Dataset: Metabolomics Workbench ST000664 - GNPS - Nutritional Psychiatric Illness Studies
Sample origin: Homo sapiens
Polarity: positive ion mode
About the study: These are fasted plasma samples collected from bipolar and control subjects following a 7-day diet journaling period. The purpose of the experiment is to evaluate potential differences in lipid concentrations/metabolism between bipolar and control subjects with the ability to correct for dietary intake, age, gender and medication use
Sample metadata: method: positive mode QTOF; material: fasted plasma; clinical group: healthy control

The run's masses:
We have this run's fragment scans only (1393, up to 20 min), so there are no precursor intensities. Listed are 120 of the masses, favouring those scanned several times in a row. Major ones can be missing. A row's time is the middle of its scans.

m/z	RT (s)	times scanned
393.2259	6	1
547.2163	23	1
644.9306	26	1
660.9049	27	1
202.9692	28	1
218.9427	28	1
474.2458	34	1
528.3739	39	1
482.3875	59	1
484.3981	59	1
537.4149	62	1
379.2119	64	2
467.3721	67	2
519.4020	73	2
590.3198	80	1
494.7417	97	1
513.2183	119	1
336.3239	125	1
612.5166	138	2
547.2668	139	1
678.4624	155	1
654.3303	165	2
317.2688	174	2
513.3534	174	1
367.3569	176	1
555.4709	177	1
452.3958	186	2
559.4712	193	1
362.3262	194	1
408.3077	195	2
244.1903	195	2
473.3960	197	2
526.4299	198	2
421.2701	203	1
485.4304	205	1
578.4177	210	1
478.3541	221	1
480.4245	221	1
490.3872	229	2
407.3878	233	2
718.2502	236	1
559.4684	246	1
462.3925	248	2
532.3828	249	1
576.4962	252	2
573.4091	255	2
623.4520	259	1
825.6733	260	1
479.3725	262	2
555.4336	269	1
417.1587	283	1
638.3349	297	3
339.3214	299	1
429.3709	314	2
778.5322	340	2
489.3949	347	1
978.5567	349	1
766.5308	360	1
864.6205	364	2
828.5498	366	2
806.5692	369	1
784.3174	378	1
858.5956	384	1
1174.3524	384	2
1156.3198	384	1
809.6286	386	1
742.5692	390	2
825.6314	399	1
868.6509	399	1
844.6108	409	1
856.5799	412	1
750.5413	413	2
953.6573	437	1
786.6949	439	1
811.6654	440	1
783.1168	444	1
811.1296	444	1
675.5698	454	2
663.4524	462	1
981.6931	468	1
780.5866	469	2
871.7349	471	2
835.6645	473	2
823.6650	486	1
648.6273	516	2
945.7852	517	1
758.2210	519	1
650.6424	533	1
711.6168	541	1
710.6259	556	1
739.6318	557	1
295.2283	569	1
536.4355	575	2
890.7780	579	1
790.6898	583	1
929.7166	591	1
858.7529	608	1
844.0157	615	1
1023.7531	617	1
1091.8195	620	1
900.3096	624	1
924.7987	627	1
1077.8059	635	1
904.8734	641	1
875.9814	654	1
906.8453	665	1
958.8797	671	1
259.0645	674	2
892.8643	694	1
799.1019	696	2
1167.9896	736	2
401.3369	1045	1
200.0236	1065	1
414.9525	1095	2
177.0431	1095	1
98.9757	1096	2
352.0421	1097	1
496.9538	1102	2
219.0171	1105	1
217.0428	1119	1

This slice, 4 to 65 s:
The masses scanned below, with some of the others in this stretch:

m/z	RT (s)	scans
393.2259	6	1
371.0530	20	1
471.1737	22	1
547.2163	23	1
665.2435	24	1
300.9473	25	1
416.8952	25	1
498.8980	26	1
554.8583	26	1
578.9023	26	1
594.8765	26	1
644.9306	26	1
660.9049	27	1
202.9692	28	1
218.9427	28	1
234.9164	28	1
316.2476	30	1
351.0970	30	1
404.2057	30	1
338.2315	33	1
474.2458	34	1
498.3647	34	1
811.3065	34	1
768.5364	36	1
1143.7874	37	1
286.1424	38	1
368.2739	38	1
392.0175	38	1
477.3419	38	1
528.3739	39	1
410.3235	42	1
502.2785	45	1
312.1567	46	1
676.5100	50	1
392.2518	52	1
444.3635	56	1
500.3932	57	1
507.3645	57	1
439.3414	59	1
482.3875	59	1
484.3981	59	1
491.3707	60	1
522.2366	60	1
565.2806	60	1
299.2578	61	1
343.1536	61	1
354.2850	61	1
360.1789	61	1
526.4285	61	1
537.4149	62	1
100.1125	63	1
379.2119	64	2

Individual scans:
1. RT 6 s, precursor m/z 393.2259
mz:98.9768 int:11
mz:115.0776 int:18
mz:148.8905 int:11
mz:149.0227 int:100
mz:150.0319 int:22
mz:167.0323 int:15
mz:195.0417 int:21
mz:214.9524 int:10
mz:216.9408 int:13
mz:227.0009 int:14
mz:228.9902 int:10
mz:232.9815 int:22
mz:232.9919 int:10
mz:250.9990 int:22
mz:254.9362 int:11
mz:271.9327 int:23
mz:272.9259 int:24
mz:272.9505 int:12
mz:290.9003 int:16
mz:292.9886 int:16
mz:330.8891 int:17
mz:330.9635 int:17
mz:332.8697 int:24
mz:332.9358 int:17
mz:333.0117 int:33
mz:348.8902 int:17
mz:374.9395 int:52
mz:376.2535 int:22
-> Ion formula probably C22H33O6+. Much of the strong signal is not assigned to this ion.

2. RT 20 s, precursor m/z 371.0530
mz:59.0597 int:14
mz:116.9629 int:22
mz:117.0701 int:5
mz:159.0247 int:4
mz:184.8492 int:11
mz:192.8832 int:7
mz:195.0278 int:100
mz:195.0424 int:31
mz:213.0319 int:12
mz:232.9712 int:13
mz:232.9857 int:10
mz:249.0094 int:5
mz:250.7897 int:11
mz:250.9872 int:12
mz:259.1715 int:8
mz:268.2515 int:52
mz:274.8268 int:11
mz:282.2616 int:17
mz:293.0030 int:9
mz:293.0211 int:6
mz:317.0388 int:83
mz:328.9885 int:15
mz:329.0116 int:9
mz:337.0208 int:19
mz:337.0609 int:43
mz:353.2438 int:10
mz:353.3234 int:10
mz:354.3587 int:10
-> Fragments with one fitting formula: 117.0701 C9H9+, 59.0597 C2H7N2+.

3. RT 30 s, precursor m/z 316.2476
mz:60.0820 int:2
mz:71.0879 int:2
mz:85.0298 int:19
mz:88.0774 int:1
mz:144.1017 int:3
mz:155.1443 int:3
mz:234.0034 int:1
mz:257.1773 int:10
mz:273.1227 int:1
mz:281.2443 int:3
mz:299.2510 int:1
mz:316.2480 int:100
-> Fragments are those of a acylcarnitine. Mass fits CAR 10:0, C17H33NO4, as [M+H]+.
Annotated peaks: 60.0820: C3H10N+ | 144.1017: C7H14NO2+ | 155.1443: C10H19O+ | 257.1773: C14H25O4+ | 316.2480: C17H34NO4+ precursor

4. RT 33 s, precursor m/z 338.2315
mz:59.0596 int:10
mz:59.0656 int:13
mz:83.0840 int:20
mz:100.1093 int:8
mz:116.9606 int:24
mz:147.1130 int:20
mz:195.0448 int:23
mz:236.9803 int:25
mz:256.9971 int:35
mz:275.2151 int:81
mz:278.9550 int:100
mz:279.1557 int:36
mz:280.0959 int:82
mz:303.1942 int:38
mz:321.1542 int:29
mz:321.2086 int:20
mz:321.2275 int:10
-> Elutes with scan 3, and together they fit one molecule, C17H33NO4, as [M+H]+ there and [M+Na]+ here. Going by this scan only: Neutral losses: NH3 to 321.2086. Fragments with one fitting formula: 147.1130 C6H15N2O2+, 59.0596 C2H7N2+.

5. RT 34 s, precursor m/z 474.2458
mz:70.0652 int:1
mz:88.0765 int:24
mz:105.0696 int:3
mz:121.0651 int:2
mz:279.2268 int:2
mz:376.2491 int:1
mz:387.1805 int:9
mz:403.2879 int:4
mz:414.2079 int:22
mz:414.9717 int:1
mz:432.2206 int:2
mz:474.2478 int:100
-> Fragments with one fitting formula: 105.0696 C8H9+, 88.0765 C4H10NO+, 70.0652 C4H8N+. Ranked ion formulas (unconfirmed): C26H36NO7+ 0.18.

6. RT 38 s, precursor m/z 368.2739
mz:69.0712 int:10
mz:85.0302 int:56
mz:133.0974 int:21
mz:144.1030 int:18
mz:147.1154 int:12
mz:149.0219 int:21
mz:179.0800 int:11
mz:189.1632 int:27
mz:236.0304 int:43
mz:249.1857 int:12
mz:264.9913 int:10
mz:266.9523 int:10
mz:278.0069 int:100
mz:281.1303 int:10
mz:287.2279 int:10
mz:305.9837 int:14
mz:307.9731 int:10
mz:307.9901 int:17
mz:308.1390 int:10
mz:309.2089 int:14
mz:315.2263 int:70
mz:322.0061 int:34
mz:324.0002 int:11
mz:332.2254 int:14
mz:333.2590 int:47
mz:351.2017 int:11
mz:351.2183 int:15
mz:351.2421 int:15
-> Fragments with one fitting formula: 144.1030 C7H14NO2+, 133.0974 C5H13N2O2+, 69.0712 C5H9+.

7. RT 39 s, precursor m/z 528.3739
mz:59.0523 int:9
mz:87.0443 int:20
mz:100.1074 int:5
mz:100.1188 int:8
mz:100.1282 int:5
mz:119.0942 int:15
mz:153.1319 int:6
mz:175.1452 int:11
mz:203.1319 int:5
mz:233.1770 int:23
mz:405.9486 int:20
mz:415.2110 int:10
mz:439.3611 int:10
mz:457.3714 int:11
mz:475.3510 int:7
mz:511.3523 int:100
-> Neutral losses: NH3 to 511.3523. Fragments with one fitting formula: 87.0443 C4H7O2+.

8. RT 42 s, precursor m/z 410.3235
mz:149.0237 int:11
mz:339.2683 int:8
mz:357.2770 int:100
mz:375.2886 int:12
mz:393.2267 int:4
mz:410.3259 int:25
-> Composition C24H44NO4+; not identified further.

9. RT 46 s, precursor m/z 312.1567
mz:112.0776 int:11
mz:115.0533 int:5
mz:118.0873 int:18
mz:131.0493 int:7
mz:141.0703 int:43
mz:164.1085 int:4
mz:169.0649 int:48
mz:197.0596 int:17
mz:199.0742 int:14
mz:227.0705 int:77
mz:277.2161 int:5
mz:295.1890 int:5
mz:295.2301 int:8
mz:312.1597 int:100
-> [M+H]+ of C19H21NO3, probably Piperettine, O=C(C=CC=CC=Cc1ccc2c(c1)OCO2)N1CCCCC1. Estimated probability 0.71. Class: Benzodioxoles.
Annotated peaks: 118.0873: C5H12NO2+ | 131.0493: C9H7O+ | 141.0703: C11H9+ | 164.1085: C10H14NO+ | 169.0649: C12H9O+ | 197.0596: C13H9O2+ | 227.0705: C14H11O3+ | 312.1597: C19H22NO3+ precursor
Chance of each structure for C19H21NO3 [M+H]+: Piperettine, O=C(C=CC=CC=Cc1ccc2c(c1)OCO2)N1CCCCC1: 0.71 | other: 0.29

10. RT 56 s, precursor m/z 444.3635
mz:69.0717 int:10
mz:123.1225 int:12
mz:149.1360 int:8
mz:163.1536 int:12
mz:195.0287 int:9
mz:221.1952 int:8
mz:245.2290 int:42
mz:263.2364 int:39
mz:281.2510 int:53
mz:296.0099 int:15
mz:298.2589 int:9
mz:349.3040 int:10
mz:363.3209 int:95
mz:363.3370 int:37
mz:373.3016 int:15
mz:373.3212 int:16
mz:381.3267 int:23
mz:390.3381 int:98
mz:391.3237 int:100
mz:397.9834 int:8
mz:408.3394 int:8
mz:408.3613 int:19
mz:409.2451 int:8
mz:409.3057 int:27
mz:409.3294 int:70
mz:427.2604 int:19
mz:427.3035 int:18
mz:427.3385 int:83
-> Neutral losses: NH3 to 427.3385, H2O + NH3 to 409.3294.

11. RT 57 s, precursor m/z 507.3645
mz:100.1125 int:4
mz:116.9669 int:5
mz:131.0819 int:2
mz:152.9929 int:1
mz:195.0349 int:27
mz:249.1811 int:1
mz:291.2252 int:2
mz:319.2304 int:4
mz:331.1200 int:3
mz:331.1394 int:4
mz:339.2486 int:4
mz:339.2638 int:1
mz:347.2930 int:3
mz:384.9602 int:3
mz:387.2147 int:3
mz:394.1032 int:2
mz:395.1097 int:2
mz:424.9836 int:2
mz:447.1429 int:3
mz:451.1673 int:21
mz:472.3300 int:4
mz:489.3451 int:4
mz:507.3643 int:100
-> Neutral losses: H2O + NH3 to 472.3300. Fragments with one fitting formula: 131.0819 C5H11N2O2+, 100.1125 C6H14N+.

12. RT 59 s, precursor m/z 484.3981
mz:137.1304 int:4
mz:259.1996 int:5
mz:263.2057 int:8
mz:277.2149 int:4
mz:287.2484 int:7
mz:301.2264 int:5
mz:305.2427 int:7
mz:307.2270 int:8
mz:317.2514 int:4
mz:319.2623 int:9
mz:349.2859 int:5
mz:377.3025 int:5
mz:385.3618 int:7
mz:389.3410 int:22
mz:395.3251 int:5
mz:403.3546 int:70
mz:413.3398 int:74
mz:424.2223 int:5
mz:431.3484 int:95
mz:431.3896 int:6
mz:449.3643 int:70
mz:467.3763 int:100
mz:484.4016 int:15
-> Ion formula probably C28H54NO5+. Another ion of the same compound would help confirm this.

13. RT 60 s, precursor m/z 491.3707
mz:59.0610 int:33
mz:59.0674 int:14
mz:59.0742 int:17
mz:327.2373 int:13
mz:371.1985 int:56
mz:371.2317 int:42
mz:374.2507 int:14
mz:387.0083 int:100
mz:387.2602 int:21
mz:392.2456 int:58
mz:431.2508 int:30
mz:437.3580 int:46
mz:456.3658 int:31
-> Ion formula probably C30H51O5+. A better scan would help confirm this.

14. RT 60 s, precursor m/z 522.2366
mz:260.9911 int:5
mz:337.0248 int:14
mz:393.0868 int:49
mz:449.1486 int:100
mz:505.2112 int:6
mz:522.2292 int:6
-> Ranked ion formulas (unconfirmed): C23H40NO10S+ 0.34.

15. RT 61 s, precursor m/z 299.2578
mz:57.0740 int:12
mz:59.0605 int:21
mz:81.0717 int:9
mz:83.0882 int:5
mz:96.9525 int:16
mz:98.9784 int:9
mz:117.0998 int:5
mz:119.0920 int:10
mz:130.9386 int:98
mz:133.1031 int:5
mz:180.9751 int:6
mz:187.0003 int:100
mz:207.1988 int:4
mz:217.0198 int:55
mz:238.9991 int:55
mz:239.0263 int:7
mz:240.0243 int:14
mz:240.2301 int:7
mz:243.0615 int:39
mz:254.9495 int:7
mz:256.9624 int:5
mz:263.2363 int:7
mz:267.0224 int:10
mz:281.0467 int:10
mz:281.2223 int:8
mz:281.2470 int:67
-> Ion formula probably C18H35O3+. Much of the strong signal is not assigned to this ion.

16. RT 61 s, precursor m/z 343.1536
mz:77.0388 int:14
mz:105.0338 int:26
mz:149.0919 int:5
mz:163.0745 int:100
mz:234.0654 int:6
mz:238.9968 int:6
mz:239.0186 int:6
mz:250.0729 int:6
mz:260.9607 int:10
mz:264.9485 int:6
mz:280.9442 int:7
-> Composition C20H23O5+; not identified further. A better scan would help confirm this.

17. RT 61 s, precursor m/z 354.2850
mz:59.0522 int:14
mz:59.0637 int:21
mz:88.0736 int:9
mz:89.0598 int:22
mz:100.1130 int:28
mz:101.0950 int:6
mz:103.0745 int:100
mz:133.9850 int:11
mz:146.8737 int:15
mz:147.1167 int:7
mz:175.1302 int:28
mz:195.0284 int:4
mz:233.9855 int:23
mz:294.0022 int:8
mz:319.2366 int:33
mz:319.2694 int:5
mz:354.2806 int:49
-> Fragments with one fitting formula: 147.1167 C11H15+, 100.1130 C6H14N+, 89.0598 C4H9O2+. Often a marker: 89.0598 (polyethylene glycol unit); isomers are possible.

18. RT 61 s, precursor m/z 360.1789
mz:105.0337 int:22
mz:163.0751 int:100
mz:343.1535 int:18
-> [M+NH4]+ of C20H22O5; a weak lead is Di(propylene glycol) dibenzoate, CC(COCC(C)OC(=O)c1ccccc1)OC(=O)c1ccccc1 or something close to it. Estimated probability 0.58.
Annotated peaks: 105.0337: C7H5O+ | 163.0751: C10H11O2+ | 343.1535: C20H23O5+
Chance of each structure for C20H22O5 [M+NH4]+: Di(propylene glycol) dibenzoate, CC(COCC(C)OC(=O)c1ccccc1)OC(=O)c1ccccc1: 0.40 | 3-(3-benzoyloxypropoxy)propyl benzoate, O=C(OCCCOCCCOC(=O)c1ccccc1)c1ccccc1: 0.08 | 2-(2-benzoyloxypropoxy)propyl benzoate, CC(COC(=O)c1ccccc1)OCC(C)OC(=O)c1ccccc1: 0.04 | 2-(1-benzoyloxypropan-2-yloxy)propyl benzoate, CC(COC(=O)c1ccccc1)OC(C)COC(=O)c1ccccc1: 0.03 | other: 0.45

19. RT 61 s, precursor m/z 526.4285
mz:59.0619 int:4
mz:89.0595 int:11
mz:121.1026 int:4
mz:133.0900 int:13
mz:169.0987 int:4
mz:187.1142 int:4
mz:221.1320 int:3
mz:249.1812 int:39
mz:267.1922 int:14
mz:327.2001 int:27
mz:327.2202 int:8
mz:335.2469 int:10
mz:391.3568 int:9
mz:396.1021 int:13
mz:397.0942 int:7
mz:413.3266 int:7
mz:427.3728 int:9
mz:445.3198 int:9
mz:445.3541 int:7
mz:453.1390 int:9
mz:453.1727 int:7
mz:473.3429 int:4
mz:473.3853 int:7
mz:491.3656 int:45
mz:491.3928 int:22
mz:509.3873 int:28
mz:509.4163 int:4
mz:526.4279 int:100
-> Neutral losses: H2O + NH3 to 491.3928. Fragments with one fitting formula: 121.1026 C9H13+, 89.0595 C4H9O2+. Often a marker: 89.0595 (polyethylene glycol unit); isomers are possible.

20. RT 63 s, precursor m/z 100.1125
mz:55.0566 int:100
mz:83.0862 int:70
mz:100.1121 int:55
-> Composition C6H14N+; not identified further.

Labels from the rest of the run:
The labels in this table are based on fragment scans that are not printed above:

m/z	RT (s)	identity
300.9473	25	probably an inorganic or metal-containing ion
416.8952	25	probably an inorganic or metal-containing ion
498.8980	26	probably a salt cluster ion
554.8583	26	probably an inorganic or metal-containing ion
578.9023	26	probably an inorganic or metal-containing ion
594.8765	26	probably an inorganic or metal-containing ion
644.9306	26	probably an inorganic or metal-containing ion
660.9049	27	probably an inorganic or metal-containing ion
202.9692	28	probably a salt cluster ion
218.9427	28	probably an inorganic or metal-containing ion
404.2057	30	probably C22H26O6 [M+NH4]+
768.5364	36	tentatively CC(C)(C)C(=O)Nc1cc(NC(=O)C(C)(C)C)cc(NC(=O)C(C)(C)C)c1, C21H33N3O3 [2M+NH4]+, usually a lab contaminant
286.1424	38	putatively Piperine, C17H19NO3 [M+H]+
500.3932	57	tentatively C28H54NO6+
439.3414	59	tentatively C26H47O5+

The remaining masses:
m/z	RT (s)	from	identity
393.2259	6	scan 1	tentatively C22H33O6+ (the spectrum may be mixed)
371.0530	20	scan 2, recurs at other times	not assigned (perhaps background, or a peak's tail)
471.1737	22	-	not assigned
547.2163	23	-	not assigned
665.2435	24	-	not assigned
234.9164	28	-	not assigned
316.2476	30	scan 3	CAR 10:0, C17H33NO4 [M+H]+
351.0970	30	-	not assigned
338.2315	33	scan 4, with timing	probably [M+Na]+ of the molecule that gives 316.2476 (CAR 10:0)
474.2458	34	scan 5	not assigned
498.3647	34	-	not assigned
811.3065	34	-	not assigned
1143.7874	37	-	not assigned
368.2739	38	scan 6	not assigned
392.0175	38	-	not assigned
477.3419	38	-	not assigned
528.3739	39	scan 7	not assigned
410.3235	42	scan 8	probably C24H44NO4+
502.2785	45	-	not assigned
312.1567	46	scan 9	likely Piperettine, C19H21NO3 [M+H]+
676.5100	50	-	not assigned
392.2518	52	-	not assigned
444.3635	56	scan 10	not assigned
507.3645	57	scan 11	not assigned
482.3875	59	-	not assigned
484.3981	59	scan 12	tentatively C28H54NO5+
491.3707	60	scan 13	tentatively C30H51O5+
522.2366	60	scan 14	not assigned
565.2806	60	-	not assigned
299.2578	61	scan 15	tentatively C18H35O3+ (the spectrum may be mixed)
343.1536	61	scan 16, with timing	probably [M+H]+ of the molecule that gives 360.1789 (tentatively Di(propylene glycol) dibenzoate or an isomer), usually a lab contaminant
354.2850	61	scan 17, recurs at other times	not assigned (perhaps background, or a peak's tail)
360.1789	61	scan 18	tentatively Di(propylene glycol) dibenzoate or an isomer, C20H22O5 [M+NH4]+, usually a lab contaminant
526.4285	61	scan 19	not assigned
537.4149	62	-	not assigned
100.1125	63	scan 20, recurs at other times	probably C6H14N+ (perhaps background, or a peak's tail)
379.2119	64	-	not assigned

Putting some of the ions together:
- At 30 s, 2 masses probably come from one molecule, CAR 10:0 (C17H33NO4): 316.2476 [M+H]+ and 338.2315 [M+Na]+.
- At 61 s, 2 masses probably come from one molecule, tentatively Di(propylene glycol) dibenzoate or an isomer (C20H22O5), usually a lab contaminant: 360.1789 [M+NH4]+ and 343.1536 [M+H]+.